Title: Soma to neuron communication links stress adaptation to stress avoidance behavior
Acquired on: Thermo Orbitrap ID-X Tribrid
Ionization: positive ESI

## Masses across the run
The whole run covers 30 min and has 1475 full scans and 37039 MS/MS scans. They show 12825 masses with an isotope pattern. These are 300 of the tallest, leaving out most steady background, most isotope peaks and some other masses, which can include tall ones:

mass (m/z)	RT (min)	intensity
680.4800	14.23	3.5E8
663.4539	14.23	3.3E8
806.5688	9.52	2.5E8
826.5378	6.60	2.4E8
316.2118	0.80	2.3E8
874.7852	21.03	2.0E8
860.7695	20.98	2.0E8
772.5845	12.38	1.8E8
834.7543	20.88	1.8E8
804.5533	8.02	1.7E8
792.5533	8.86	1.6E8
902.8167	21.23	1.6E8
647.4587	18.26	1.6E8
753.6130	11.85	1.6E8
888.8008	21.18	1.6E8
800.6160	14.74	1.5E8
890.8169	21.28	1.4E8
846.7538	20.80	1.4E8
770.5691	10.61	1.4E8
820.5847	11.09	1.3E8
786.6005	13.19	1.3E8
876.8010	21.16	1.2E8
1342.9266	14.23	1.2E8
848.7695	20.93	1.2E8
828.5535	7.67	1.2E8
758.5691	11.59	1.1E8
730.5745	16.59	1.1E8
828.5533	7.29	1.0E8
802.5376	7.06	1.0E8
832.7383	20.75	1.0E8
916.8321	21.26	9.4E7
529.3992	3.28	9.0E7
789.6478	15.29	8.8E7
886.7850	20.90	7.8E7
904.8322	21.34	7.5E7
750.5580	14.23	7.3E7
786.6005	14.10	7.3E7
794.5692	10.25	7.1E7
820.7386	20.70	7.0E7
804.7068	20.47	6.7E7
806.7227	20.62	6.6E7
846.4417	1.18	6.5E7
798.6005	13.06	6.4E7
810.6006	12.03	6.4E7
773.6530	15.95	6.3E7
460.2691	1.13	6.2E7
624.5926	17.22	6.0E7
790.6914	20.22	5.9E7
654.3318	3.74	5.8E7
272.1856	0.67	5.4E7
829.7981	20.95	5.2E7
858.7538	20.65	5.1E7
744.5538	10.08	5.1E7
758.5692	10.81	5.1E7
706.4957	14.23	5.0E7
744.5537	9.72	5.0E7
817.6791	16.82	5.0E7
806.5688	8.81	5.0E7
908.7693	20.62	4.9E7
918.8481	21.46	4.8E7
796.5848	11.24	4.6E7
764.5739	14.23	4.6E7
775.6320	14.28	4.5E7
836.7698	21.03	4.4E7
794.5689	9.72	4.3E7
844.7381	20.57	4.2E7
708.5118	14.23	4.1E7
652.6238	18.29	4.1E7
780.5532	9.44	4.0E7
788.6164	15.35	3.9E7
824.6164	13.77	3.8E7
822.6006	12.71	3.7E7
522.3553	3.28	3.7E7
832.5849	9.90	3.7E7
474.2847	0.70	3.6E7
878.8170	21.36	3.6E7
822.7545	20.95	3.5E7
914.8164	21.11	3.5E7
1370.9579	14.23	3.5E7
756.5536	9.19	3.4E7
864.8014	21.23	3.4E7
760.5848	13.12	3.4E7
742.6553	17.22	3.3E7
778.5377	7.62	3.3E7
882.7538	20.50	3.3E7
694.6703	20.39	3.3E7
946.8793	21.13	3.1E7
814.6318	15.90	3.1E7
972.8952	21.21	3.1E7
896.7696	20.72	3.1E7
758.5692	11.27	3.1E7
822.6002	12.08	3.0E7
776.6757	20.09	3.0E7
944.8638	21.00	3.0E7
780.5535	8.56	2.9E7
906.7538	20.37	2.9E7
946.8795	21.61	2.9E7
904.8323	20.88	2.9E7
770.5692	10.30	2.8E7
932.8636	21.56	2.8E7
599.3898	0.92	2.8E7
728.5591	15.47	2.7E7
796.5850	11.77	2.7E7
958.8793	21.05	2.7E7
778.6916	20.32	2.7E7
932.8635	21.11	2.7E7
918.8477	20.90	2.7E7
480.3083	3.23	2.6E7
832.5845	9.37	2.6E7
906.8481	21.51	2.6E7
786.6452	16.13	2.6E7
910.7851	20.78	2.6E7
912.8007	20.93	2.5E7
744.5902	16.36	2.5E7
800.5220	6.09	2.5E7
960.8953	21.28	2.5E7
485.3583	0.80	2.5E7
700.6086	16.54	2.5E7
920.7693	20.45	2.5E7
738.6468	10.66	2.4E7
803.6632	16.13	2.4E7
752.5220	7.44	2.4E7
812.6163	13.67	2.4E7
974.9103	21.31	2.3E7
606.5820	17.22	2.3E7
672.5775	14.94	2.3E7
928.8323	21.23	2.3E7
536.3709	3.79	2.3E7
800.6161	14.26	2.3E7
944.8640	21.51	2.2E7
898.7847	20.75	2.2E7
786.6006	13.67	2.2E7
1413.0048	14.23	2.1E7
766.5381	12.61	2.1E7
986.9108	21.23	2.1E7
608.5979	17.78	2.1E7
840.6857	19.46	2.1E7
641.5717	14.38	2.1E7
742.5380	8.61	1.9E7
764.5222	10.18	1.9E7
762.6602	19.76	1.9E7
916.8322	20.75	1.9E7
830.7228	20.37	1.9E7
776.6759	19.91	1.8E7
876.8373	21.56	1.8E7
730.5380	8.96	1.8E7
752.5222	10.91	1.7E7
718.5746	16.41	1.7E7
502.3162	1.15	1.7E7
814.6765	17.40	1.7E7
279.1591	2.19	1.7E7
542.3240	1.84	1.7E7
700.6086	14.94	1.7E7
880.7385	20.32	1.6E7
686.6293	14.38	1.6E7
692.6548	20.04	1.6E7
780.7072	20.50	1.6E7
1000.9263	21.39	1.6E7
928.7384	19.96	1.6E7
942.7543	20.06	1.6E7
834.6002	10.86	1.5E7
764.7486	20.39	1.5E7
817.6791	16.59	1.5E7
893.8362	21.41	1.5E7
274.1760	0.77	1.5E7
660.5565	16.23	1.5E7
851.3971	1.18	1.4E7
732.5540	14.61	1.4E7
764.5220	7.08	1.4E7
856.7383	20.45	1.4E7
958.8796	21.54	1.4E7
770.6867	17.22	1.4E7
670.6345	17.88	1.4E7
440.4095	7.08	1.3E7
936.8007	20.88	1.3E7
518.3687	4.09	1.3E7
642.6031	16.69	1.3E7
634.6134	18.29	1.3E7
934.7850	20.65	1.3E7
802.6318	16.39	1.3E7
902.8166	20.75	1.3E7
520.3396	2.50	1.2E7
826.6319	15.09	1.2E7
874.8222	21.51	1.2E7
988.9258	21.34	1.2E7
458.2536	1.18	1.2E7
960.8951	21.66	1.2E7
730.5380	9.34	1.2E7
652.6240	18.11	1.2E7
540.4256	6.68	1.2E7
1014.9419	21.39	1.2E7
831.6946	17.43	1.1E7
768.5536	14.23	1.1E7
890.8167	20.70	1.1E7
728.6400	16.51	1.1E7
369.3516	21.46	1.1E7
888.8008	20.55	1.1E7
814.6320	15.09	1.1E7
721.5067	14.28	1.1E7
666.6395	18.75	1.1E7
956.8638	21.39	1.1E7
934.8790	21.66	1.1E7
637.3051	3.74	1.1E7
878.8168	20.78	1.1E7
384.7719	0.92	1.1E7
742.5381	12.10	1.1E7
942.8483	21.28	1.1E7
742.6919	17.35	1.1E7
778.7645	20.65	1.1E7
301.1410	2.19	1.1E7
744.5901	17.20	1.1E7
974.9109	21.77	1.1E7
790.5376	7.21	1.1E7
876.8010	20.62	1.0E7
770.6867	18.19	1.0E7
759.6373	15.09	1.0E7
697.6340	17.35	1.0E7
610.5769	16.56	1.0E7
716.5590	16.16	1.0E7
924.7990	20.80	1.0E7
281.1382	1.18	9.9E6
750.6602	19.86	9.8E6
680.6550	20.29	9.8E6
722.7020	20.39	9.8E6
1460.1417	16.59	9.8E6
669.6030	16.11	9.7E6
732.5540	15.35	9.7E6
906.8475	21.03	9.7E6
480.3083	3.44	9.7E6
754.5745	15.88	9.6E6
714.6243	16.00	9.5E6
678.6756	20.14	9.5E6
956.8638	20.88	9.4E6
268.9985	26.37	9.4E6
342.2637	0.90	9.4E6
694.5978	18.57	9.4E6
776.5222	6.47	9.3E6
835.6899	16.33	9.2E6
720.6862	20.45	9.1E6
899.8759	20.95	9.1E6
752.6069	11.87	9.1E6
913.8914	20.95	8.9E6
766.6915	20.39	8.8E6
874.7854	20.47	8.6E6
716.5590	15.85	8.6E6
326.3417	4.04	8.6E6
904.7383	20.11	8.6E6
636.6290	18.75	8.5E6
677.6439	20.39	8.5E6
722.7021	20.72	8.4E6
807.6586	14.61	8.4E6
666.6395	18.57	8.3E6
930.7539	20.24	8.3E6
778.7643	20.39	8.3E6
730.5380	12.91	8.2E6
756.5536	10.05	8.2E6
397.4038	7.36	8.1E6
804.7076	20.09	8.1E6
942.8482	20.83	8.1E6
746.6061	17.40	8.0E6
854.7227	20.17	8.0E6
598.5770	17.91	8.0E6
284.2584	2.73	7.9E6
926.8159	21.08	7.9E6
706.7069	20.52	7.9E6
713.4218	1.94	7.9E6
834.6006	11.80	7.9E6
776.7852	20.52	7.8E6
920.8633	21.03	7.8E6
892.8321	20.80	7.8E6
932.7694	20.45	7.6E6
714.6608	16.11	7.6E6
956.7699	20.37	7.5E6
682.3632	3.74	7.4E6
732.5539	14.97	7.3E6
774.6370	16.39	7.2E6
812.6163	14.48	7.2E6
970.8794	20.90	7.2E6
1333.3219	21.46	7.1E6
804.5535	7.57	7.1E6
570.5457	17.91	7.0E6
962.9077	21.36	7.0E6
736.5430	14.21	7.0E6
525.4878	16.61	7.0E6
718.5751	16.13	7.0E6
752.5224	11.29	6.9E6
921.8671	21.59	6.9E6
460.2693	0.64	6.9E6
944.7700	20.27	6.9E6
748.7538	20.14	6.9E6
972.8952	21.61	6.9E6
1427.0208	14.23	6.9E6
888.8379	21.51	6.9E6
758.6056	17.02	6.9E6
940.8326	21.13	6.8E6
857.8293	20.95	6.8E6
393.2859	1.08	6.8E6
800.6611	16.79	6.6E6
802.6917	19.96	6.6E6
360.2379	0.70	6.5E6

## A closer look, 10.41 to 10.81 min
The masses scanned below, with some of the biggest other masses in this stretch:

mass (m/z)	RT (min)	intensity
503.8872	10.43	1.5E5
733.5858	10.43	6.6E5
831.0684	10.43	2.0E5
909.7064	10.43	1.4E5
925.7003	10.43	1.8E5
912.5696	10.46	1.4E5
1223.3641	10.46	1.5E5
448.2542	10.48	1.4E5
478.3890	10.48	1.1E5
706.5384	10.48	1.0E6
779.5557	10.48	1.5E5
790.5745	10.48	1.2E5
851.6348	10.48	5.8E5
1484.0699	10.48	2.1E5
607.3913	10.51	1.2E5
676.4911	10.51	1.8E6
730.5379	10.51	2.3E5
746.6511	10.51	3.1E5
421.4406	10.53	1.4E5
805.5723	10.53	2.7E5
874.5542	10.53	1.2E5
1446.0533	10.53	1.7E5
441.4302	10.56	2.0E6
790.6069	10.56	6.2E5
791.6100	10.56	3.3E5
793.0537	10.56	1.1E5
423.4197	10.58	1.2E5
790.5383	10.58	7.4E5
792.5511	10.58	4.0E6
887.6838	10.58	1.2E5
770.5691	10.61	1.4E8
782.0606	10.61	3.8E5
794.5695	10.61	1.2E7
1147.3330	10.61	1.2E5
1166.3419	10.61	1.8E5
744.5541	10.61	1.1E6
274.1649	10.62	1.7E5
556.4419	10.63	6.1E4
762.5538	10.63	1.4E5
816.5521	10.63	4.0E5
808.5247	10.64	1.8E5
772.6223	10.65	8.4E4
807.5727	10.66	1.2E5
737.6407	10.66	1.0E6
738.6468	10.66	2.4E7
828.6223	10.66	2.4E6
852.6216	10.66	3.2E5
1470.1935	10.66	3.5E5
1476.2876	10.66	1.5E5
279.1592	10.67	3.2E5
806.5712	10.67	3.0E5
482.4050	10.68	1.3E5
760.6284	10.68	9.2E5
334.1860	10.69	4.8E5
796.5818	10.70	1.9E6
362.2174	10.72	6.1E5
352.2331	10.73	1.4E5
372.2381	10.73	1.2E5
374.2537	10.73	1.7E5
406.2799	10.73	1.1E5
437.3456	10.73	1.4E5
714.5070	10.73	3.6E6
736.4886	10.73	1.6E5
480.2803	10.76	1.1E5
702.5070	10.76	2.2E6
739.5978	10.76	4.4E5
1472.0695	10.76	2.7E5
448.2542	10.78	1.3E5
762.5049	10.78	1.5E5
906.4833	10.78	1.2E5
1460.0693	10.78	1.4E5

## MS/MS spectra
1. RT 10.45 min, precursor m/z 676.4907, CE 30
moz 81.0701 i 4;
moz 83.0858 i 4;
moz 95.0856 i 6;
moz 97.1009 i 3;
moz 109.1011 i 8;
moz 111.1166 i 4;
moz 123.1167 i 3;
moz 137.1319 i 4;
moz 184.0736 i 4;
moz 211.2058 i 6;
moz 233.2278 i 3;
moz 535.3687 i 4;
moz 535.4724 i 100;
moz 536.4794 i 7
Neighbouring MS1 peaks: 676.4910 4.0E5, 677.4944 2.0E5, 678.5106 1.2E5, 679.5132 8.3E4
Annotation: Fragments are those of a phosphatidylethanolamine. Mass fits PE 31:1, C36H70NO8P, as [M+H]+.
Peak formulas, by exact mass: 81.0701 C6H9+ | 95.0856 C7H11+ | 109.1011 C8H13+ | 111.1166 C8H15+ | 211.2058 C14H27O+ | 535.4724 C34H63O4+ | 536.4794 C30H67NO4P+

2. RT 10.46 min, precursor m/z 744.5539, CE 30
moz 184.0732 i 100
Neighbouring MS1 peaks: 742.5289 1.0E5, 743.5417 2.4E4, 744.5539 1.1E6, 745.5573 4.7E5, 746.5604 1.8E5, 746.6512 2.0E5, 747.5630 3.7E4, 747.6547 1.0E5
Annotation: Ion C41H79NO8P+, likely [M+H]+ of C41H78NO8P; structure open. Confidence 1.00.
Peak formulas, by exact mass: 184.0732 C5H15NO4P+

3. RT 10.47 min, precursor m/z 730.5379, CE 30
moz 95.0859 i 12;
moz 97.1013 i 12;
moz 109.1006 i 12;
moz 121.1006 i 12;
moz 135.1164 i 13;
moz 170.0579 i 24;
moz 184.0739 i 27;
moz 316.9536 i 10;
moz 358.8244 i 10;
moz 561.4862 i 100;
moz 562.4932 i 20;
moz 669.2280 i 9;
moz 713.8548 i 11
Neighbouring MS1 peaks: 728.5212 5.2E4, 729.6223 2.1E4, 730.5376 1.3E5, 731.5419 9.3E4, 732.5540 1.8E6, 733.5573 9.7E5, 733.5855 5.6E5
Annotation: Ion C40H77NO8P+, likely [M+H]+ of C40H76NO8P; structure open. Confidence 0.96. Class: Glycerophospholipids.
Ranked candidates for C40H76NO8P [M+H]+: 0.29 PE-NMe2(18:2(9Z,12Z)/15:0), CCCCCC=CCC=CCCCCCCCC(=O)OCC(COP(=O)(O)OCCN(C)C)OC(=O)CCCCCCCCCCCCCC | 0.27 PE-NMe2(15:0/18:2(9Z,12Z)), CCCCCC=CCC=CCCCCCCCC(=O)OC(COC(=O)CCCCCCCCCCCCCC)COP(=O)(O)OCCN(C)C | 0.44 not listed
Peak formulas, by exact mass: 95.0859 C7H11+ | 97.1013 C7H13+ | 109.1006 C8H13+ | 121.1006 C9H13+ | 135.1164 C10H15+ | 170.0579 C4H13NO4P+ | 184.0739 C5H15NO4P+ | 561.4862 C36H65O4+ | 562.4932 C36H66O4+•

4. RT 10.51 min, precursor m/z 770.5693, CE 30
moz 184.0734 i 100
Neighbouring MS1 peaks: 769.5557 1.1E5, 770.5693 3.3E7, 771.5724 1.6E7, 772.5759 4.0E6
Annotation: Composition C43H81NO8P+; not identified further. Confidence 0.99. Class: Glycerophospholipids.
Peak formulas, by exact mass: 184.0734 C5H15NO4P+

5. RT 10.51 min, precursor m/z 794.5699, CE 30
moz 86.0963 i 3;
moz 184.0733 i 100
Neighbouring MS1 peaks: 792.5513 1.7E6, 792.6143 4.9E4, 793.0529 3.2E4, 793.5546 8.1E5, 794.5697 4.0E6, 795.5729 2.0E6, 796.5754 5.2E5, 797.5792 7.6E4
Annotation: Composition C45H81NO8P+; not identified further. Confidence 0.99.
Peak formulas, by exact mass: 184.0733 C5H15NO4P+

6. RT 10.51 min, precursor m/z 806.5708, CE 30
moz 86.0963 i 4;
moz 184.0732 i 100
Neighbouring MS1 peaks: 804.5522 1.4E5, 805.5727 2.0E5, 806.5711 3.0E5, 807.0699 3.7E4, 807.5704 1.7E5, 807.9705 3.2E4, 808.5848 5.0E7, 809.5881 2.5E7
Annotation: Fragments are those of a phosphatidylcholine. Mass fits PC 38:6, C46H80NO8P, as [M+H]+.
Peak formulas, by exact mass: 86.0963 C5H12N+ | 184.0732 C5H15NO4P+

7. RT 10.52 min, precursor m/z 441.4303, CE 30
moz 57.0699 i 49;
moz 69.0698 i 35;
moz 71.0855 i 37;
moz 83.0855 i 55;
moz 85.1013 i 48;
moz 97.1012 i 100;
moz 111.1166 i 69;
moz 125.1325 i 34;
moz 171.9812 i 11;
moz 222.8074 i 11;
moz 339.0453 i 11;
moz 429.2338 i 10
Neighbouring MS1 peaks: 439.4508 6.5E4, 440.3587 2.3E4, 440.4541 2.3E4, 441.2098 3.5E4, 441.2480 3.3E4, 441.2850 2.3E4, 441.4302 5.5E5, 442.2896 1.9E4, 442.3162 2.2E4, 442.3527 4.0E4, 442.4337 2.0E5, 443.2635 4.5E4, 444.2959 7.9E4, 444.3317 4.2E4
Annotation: Composition C28H57O3+; not identified further. Confidence 0.97.
Peak formulas, by exact mass: 57.0699 C4H9+ | 69.0698 C5H9+ | 71.0855 C5H11+ | 83.0855 C6H11+ | 85.1013 C6H13+ | 97.1012 C7H13+ | 111.1166 C8H15+ | 125.1325 C9H17+

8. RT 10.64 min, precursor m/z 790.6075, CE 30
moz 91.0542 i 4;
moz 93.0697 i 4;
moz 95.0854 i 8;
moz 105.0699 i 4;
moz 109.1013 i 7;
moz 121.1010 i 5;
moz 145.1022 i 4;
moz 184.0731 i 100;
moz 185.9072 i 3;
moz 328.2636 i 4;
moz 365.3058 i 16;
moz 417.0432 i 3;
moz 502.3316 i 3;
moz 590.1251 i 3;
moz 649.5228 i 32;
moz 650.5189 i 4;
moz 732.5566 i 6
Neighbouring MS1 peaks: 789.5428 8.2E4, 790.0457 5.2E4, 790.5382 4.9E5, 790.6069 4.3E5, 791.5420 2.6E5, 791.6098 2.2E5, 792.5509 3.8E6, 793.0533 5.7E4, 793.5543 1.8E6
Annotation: By mass alone: 121.1010 C9H13+, 109.1013 C8H13+, 95.0854 C7H11+. The spectrum may be mixed.

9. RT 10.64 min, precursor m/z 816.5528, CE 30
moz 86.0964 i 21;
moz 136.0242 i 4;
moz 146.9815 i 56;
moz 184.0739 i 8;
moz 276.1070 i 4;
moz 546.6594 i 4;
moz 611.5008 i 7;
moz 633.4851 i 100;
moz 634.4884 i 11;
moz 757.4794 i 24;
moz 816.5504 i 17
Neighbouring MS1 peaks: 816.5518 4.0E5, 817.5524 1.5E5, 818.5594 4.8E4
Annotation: Ion C45H80NNaO8P+, likely [M+Na]+ of C45H80NO8P; structure open. Confidence 0.84. Class: Glycerophospholipids.
Peak formulas, by exact mass: 86.0964 C5H12N+ | 146.9815 C2H5NaO4P+ | 816.5504 C45H80NNaO8P+ (precursor)

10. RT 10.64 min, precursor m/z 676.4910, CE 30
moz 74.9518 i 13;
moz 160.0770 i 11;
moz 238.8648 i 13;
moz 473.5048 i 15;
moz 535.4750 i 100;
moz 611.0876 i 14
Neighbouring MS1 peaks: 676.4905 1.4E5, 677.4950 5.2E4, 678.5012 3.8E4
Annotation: Tentative composition C36H71NO8P+.

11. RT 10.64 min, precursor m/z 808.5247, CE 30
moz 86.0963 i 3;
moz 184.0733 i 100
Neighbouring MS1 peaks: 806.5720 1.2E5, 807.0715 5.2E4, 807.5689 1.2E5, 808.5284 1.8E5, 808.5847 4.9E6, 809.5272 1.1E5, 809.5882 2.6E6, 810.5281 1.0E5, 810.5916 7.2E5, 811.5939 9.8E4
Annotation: Composition C43H80KNO8P+; not identified further. Confidence 0.97. Class: Glycerophospholipids. Another ion of the same compound would help confirm this.

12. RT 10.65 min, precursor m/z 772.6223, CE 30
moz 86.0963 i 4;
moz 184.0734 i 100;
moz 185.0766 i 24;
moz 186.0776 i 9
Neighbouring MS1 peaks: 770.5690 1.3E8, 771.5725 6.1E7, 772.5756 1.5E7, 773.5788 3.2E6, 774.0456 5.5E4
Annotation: Probably PC O-36:2, C44H86NO7P, as [M+H]+. Confidence 0.88. The spectrum may be mixed.
Peak formulas, by exact mass: 184.0734 C5H15NO4P+

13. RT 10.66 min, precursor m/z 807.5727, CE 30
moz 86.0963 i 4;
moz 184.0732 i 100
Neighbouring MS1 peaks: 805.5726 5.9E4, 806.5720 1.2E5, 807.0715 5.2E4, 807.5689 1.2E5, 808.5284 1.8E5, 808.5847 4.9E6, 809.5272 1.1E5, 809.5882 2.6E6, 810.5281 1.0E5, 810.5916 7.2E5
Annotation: Probably PC 38:6, C46H80NO8P, as [M+H]+. The selected precursor is its M+1 isotope peak. Confidence 0.79.

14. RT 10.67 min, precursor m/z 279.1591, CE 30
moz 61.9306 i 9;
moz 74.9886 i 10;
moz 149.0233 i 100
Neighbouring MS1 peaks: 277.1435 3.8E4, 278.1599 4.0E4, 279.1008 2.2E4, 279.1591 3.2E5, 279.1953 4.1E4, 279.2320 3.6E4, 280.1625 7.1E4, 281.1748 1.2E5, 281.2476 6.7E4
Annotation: Tentative composition C16H23O4+. Confidence 0.89. Class: Benzene and substituted derivatives.
Ranked candidates for C16H22O4 [M+H]+: 0.26 Dibutyl phthalate, CCCCOC(=O)c1ccccc1C(=O)OCCCC | 0.05 Diisobutyl phthalate, CC(C)COC(=O)c1ccccc1C(=O)OCC(C)C | 0.05 Octyl hydrogen phthalate, CCCCCCCCOC(=O)c1ccccc1C(=O)O | 0.64 not listed
Peak formulas, by exact mass: 149.0233 C8H5O3+

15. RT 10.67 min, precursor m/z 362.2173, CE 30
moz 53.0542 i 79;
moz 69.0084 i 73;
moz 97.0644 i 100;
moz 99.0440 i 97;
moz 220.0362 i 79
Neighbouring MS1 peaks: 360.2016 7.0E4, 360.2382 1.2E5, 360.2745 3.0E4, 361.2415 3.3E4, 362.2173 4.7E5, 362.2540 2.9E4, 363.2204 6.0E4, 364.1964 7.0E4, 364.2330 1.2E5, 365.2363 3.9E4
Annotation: Composition C17H32NO7+; not identified further. A better scan would help confirm this. Much of the strong signal is not assigned to this ion.

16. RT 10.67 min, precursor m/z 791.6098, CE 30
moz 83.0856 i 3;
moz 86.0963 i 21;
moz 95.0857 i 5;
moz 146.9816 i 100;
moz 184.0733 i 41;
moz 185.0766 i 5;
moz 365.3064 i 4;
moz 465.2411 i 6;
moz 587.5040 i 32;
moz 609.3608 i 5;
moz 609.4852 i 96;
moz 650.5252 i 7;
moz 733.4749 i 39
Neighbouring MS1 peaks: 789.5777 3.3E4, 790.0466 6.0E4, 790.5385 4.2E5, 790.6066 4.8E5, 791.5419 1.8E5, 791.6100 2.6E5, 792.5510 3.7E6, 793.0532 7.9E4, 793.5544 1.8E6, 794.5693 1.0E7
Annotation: By mass alone: 95.0857 C7H11+, 86.0963 C5H12N+.

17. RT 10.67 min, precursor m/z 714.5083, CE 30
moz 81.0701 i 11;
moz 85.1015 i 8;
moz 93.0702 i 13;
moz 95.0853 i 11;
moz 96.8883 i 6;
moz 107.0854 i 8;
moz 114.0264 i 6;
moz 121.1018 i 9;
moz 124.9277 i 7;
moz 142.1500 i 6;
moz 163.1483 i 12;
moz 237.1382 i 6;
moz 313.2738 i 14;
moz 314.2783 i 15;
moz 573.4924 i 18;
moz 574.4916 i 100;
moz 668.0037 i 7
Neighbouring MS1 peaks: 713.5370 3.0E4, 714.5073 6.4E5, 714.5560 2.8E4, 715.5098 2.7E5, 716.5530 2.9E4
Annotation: Tentative composition C39H73NO8P+. A better scan would help confirm this.

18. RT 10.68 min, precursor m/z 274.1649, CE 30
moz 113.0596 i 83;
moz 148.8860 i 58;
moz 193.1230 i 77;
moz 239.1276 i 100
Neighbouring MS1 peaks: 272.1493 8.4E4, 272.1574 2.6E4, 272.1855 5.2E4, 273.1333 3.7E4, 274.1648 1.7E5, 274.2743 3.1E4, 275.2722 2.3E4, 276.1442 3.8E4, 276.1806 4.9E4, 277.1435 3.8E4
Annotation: Tentative composition C13H24NO5+. Confidence 0.72.
Peak formulas, by exact mass: 113.0596 C6H9O2+ | 193.1230 C12H17O2+ | 239.1276 C13H19O4+ (H2O + NH3 lost)

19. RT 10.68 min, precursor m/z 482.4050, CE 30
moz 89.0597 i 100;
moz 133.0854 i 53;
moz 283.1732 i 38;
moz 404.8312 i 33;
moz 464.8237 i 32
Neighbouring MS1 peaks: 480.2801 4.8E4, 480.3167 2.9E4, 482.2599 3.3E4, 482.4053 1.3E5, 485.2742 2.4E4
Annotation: Ion C25H56NO7+, likely [M+NH4]+ of C25H52O7; structure open. Confidence 0.92. Class: Organooxygen compounds. A better scan would help confirm this.

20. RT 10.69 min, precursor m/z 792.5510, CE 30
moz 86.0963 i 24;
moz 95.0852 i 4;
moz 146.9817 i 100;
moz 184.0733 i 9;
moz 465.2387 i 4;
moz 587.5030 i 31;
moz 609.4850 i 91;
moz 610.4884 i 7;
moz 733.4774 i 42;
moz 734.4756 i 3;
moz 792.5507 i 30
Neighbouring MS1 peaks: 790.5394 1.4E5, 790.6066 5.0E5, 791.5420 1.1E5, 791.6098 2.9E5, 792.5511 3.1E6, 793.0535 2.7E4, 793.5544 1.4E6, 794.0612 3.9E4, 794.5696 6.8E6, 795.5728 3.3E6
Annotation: Tentative composition C43H80NNaO8P+. Confidence 0.57.
Peak formulas, by exact mass: 86.0963 C5H12N+ | 146.9817 C2H5NaO4P+ | 587.5030 C38H67O4+ | 733.4774 C40H71NaO8P+ (C3H9N lost) | 792.5507 C43H80NNaO8P+ (precursor)

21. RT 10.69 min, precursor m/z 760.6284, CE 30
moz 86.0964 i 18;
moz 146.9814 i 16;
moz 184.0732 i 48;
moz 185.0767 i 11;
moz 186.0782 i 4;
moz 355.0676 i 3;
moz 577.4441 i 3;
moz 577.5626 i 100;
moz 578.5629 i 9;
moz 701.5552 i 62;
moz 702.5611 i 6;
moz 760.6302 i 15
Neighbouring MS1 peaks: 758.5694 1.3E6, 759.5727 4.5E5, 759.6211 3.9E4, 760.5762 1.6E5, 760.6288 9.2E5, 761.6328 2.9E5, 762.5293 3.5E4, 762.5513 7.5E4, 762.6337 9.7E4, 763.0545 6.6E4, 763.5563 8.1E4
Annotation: Precursor loses C3H9N to 701.5552. By mass alone: 86.0964 C5H12N+.

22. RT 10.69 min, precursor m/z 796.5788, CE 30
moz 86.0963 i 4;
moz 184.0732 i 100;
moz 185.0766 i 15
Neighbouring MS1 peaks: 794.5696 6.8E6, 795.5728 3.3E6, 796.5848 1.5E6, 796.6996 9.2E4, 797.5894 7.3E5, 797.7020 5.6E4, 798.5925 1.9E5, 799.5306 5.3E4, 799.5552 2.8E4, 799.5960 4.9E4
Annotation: Tentative composition C45H81NO8P+.

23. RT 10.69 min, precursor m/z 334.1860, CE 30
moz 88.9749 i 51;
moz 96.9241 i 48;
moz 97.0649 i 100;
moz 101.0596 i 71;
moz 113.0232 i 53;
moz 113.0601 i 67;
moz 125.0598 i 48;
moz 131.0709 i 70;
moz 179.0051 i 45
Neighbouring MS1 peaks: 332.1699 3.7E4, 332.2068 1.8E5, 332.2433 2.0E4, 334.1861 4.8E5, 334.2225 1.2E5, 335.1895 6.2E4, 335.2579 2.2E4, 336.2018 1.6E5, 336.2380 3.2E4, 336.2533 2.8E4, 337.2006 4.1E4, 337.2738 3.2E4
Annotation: Composition C15H28NO7+; not identified further. A better scan would help confirm this. Confidence 0.95.
Peak formulas, by exact mass: 97.0649 C6H9O+ | 101.0596 C5H9O2+ | 113.0232 C5H5O3+ | 113.0601 C6H9O2+ | 125.0598 C7H9O2+ | 131.0709 C6H11O3+

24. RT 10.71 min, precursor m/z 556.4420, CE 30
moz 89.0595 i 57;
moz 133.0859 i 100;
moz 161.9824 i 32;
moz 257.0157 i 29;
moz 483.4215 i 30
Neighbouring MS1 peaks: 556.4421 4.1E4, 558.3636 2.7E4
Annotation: Ion C28H62NO9+, likely [M+NH4]+ of C28H58O9; structure open. Confidence 0.75. Class: Organooxygen compounds.
Ranked candidates for C28H58O9 [M+NH4]+: 0.30 Octaethylene glycol monododecyl ether, CCCCCCCCCCCCOCCOCCOCCOCCOCCOCCOCCOCCO | 0.06 CCCCCCOCCOCCOCCOCCOCCOCCOCCOCCOCCCCCC | 0.05 CCCCCCCOCCOCCOCCOCCOCCOCCOCCOCCOCCCCC | 0.59 not listed
Peak formulas, by exact mass: 89.0595 C4H9O2+ | 133.0859 C6H13O3+

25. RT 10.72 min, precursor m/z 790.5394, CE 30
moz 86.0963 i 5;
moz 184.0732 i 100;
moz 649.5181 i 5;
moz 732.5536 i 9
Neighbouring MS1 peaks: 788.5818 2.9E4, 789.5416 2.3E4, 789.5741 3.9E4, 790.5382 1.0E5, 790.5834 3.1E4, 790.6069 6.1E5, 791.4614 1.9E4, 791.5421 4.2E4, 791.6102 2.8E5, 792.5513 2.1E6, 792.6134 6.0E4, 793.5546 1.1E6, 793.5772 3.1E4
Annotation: Ion C45H77NO8P+, likely [M+H]+ of C45H76NO8P; structure open. Confidence 0.87. The spectrum may be mixed.
Peak formulas, by exact mass: 86.0963 C5H12N+ | 184.0732 C5H15NO4P+ | 649.5181 C43H69O4+

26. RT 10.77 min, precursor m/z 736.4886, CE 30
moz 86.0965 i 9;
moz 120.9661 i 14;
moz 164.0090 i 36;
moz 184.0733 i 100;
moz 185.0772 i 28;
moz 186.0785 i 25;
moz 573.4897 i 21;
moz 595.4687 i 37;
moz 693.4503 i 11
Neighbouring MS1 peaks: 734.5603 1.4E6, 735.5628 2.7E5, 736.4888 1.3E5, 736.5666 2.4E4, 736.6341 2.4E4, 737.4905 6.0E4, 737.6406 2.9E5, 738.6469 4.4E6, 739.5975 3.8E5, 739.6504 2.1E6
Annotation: Composition C39H72NNaO8P+; not identified further. Confidence 0.96. Class: Glycerophospholipids.
Peak formulas, by exact mass: 86.0965 C5H12N+ | 164.0090 C2H8NNaO4P+ | 595.4687 C37H64NaO4+

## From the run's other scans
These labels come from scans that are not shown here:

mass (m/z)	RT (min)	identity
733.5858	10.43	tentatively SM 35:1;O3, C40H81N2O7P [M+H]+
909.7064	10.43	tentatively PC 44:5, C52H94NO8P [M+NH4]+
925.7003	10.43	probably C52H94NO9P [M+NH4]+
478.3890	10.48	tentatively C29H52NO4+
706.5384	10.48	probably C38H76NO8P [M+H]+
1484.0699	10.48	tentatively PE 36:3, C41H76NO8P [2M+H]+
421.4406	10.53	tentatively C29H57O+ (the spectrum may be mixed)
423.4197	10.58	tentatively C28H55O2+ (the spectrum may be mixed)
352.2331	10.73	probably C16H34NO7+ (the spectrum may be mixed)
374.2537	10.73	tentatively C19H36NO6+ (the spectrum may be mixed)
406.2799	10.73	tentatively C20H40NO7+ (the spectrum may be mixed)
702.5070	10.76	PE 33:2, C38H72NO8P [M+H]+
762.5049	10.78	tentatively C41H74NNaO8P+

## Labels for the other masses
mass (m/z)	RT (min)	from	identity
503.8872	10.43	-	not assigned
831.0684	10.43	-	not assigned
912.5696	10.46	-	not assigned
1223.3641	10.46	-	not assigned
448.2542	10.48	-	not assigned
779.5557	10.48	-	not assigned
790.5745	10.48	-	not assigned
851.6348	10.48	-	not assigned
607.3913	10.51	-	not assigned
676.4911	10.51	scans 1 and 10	PE 31:1, C36H70NO8P [M+H]+
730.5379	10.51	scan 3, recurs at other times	probably C40H76NO8P [M+H]+ (perhaps background, or a peak's tail)
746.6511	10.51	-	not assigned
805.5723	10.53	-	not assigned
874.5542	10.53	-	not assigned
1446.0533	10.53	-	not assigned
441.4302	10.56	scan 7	C28H57O3+
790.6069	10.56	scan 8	not assigned
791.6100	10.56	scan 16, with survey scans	probably an isotope peak of 790.6069
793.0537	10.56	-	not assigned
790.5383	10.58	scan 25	probably C45H76NO8P [M+H]+ (the spectrum may be mixed)
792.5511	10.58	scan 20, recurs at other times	tentatively C43H80NNaO8P+ (perhaps background, or a peak's tail)
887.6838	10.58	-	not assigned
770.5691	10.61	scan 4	C43H81NO8P+
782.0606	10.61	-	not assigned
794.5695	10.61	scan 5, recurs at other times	C45H81NO8P+ (perhaps background, or a peak's tail)
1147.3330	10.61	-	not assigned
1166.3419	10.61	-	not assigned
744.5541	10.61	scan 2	probably C41H78NO8P [M+H]+
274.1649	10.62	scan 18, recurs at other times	tentatively C13H24NO5+ (perhaps background, or a peak's tail)
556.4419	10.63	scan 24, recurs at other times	probably C28H58O9 [M+NH4]+ (perhaps background, or a peak's tail)
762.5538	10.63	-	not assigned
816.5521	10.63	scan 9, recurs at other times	probably C45H80NO8P [M+Na]+ (perhaps background, or a peak's tail)
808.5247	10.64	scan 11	probably C43H80KNO8P+
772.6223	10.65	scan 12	likely PC O-36:2, C44H86NO7P [M+H]+ (the spectrum may be mixed)
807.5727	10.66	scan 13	perhaps an isotope peak of C46H81NO8P+
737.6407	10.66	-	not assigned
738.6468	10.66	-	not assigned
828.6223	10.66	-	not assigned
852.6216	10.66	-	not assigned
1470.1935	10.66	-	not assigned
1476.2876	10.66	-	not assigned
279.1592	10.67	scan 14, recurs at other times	tentatively C16H23O4+ (perhaps background, or a peak's tail)
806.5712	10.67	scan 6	PC 38:6, C46H80NO8P [M+H]+
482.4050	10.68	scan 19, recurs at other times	probably C25H52O7 [M+NH4]+ (perhaps background, or a peak's tail)
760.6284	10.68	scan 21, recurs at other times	not assigned (perhaps background, or a peak's tail)
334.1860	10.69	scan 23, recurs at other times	probably C15H28NO7+ (perhaps background, or a peak's tail)
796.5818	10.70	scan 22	perhaps an isotope peak of C45H81NO8P+
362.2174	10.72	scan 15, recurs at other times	probably C17H32NO7+ (the spectrum may be mixed) (perhaps background, or a peak's tail)
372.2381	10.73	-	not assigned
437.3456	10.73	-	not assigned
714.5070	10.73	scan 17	tentatively C39H73NO8P+
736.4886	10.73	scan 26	C39H72NNaO8P+
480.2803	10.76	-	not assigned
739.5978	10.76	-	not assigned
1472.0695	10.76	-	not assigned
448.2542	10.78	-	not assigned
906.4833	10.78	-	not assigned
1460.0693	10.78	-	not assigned